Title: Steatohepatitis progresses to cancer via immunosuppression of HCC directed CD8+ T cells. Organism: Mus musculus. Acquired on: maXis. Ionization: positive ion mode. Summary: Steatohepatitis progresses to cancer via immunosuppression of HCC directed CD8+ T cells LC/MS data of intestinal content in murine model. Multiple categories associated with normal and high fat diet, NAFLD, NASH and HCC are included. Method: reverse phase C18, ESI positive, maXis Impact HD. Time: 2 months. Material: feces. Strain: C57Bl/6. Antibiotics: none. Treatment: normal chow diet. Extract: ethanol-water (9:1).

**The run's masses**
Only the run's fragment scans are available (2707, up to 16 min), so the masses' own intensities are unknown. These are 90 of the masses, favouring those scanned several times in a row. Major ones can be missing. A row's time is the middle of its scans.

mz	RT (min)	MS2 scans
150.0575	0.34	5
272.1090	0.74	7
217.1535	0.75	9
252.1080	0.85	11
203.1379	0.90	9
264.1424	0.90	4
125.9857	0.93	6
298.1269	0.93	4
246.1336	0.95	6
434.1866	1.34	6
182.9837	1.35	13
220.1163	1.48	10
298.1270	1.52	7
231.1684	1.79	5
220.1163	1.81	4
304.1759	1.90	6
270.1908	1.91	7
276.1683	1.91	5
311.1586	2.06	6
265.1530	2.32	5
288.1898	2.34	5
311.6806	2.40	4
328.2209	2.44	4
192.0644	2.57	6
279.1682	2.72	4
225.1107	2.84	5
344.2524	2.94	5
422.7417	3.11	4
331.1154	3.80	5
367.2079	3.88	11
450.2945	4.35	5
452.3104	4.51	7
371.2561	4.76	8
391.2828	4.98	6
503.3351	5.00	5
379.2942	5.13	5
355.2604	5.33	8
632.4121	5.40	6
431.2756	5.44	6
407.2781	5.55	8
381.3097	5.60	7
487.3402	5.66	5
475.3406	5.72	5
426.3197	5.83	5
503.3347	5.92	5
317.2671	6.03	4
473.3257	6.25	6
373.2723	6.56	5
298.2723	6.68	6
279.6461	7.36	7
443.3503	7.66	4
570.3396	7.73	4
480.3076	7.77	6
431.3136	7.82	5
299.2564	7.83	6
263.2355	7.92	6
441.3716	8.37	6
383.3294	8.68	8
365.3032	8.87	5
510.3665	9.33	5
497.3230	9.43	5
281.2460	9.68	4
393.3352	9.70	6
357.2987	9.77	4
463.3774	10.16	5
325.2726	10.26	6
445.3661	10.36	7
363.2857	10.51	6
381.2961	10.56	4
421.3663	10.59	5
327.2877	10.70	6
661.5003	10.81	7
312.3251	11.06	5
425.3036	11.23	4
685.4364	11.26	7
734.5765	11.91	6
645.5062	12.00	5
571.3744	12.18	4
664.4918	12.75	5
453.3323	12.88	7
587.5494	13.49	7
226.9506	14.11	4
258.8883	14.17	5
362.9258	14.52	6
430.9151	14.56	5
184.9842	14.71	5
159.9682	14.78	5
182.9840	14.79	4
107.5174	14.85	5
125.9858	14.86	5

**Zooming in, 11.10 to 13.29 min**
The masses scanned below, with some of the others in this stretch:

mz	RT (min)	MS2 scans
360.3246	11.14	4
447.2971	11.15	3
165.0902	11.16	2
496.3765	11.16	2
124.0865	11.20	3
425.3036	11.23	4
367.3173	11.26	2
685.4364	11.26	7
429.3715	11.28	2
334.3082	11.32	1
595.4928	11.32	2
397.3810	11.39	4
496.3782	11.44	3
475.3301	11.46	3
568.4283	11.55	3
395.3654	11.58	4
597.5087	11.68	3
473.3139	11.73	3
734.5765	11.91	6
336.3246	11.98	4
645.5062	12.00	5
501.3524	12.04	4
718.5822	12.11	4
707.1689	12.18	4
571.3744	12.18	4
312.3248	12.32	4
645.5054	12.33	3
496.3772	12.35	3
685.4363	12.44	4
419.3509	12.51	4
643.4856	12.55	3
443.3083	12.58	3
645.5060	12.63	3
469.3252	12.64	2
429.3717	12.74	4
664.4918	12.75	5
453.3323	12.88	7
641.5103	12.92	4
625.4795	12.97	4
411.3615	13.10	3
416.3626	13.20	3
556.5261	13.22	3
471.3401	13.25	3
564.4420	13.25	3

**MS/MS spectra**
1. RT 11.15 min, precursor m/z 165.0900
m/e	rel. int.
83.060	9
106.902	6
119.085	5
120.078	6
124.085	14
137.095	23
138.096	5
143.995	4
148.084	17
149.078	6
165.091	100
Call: Mass differences fit CO to 137.095, CH2O2 to 119.085. Fragment formulas: 137.095 C9H13O+, 119.085 C9H11+. Likely formula C10H12O2 ([M+H]+, ion C10H13O2+).

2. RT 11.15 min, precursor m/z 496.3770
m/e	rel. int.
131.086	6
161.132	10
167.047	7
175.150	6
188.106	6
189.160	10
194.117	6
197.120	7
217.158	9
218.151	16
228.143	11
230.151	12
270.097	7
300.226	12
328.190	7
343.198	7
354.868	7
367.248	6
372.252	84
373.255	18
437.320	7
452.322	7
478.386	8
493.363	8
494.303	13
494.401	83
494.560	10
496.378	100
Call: Tentative composition C32H50NO3+. A better scan would help confirm this.

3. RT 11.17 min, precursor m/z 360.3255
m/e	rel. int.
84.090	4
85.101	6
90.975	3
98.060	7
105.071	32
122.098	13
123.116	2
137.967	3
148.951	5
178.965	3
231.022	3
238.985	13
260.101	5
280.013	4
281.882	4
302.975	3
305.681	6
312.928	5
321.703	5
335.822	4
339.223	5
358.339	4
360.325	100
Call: Assigned product ions: 98.060 C5H8NO+, 85.101 C6H13+. Composition C24H42NO+; not identified further.

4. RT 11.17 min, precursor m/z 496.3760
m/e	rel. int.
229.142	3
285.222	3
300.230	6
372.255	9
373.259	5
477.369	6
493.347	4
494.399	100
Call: Tentative composition C32H50NO3+. A better scan would help confirm this. Some main peaks are unassigned, so the spectrum may be mixed.

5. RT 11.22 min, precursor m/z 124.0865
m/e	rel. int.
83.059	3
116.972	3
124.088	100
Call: Tentative composition C6H10N3+.

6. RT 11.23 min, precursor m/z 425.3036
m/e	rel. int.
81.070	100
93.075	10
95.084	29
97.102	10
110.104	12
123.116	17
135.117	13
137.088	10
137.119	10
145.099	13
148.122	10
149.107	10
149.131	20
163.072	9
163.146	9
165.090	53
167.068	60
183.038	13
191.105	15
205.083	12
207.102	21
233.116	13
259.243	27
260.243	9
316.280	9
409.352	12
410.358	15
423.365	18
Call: Fragment formulas: 165.090 C10H13O2+, 81.070 C6H9+. Tentative composition C28H41O3+.

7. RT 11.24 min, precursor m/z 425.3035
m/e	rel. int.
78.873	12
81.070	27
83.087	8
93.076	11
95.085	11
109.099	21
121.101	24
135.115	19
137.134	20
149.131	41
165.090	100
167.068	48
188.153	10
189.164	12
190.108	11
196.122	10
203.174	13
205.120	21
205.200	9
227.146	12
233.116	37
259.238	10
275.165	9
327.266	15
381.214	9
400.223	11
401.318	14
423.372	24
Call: Tentative composition C28H41O3+.

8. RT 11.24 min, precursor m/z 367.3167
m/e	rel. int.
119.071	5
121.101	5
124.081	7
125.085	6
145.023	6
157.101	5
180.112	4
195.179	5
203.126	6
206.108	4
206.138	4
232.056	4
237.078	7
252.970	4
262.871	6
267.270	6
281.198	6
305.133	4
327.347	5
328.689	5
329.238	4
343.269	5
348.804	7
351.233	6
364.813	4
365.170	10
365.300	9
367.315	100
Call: Tentative composition C21H44NaO3+. A better scan would help confirm this.

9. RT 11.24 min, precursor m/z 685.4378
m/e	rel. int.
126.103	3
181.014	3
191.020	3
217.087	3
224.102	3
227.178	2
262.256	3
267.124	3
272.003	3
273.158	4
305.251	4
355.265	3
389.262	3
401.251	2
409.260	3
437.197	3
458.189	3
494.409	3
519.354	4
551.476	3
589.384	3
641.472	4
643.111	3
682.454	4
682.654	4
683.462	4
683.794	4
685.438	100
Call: Tentative composition C42H63NaO4P+. Another ion of the same compound would help confirm this.

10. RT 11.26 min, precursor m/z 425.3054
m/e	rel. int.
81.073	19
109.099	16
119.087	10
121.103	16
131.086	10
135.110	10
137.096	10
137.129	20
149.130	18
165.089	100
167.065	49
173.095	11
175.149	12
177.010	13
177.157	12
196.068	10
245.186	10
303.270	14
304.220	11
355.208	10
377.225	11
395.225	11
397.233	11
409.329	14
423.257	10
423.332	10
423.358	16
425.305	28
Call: Tentative composition C28H41O3+. A better scan would help confirm this. Some main peaks are unassigned, so the spectrum may be mixed.

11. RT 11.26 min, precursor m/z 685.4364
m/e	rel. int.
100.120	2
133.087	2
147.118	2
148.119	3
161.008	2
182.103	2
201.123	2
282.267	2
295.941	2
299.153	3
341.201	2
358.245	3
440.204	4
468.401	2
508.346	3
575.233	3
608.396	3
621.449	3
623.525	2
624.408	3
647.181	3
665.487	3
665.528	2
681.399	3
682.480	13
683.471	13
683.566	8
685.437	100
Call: Tentative composition C42H63NaO4P+. Another ion of the same compound would help confirm this.

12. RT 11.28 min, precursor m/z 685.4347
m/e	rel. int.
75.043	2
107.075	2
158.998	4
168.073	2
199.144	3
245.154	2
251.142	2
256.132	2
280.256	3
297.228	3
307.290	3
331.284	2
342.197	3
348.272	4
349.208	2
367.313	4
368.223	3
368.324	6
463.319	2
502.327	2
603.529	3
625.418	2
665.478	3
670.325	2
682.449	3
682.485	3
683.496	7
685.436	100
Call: Mass differences fit C2H4O2 to 625.418. Tentative composition C42H63NaO4P+. Another ion of the same compound would help confirm this.

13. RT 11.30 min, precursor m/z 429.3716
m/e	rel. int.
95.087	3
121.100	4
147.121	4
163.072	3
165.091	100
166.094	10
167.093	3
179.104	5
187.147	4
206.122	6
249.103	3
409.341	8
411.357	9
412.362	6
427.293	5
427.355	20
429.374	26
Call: Fragment formulas: 179.104 C11H15O2+, 165.091 C10H13O2+. Tentative composition C29H49O2+.

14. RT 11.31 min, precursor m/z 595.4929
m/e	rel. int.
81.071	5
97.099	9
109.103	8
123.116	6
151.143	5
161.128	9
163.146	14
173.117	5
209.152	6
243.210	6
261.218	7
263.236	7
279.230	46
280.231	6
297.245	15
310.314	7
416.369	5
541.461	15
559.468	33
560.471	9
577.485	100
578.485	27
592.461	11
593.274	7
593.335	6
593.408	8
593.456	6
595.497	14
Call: Mass differences fit H2O to 577.485, 2 H2O to 559.468, 3 H2O to 541.461. Peaks explained: 577.485 C36H65O5+, 559.468 C36H63O4+, 541.461 C36H61O3+, 279.230 C18H31O2+. Likely formula C36H66O6 ([M+H]+, ion C36H67O6+).

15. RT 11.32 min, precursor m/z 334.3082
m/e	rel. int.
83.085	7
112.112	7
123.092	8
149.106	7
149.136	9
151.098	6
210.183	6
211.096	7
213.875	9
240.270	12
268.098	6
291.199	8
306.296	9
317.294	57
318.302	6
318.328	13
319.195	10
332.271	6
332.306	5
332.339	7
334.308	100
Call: Tentative composition C20H41NNaO+. Another ion of the same compound would help confirm this.

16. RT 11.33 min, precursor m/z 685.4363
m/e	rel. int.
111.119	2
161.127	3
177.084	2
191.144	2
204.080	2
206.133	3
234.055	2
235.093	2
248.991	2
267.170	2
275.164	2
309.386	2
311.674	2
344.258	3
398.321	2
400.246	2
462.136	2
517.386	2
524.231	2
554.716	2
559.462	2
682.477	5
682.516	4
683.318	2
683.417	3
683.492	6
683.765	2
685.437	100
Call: Tentative composition C42H63NaO4P+. Another ion of the same compound would help confirm this.

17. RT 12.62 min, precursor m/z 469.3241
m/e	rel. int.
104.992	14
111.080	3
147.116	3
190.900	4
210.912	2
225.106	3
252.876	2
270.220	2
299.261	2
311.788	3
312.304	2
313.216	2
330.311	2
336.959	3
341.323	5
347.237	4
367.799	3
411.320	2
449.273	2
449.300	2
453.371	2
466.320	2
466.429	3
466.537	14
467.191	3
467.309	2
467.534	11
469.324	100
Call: Formula: undetermined. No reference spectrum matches.

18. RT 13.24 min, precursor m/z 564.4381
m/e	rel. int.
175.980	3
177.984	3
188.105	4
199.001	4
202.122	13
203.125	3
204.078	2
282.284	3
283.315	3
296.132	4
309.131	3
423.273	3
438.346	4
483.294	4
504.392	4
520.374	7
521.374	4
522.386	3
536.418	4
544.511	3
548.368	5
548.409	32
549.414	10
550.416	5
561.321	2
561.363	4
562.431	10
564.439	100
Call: Candidate ion formulas, none certain: C30H63NO6P+, score 0.10. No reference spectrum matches.

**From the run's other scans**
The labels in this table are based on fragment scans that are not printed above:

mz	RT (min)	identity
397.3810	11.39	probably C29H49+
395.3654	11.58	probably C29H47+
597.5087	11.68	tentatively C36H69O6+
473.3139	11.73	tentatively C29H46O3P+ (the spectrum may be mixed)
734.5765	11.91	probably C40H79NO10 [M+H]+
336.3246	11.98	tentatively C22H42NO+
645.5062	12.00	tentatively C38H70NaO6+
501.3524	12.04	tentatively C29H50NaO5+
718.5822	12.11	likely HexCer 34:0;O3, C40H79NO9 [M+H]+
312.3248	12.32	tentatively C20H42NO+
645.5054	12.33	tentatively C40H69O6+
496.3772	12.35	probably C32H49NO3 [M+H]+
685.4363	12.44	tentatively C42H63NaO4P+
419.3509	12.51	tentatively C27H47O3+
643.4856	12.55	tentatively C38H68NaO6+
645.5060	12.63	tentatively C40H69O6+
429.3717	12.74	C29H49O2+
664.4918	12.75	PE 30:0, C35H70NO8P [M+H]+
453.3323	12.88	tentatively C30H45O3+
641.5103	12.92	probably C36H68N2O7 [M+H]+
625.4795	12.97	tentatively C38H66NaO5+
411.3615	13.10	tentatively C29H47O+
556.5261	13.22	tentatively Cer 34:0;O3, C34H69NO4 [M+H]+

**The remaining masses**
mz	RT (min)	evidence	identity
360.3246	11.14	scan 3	probably C24H42NO+
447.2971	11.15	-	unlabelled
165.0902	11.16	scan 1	probably C10H12O2 [M+H]+
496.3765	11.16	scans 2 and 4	tentatively C32H50NO3+
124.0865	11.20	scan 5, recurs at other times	tentatively C6H10N3+ (perhaps background, or a peak's tail)
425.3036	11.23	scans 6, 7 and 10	tentatively C28H41O3+
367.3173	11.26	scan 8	tentatively C21H44NaO3+
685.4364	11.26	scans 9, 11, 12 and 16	tentatively C42H63NaO4P+
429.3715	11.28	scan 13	tentatively C29H49O2+
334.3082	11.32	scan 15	tentatively C20H41NNaO+
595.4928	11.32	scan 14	probably C36H66O6 [M+H]+
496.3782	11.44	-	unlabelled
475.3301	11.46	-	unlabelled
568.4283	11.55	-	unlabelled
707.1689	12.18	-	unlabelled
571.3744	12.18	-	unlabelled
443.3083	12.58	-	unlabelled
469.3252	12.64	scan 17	unlabelled
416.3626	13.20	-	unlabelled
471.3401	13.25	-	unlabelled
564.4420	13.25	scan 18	unlabelled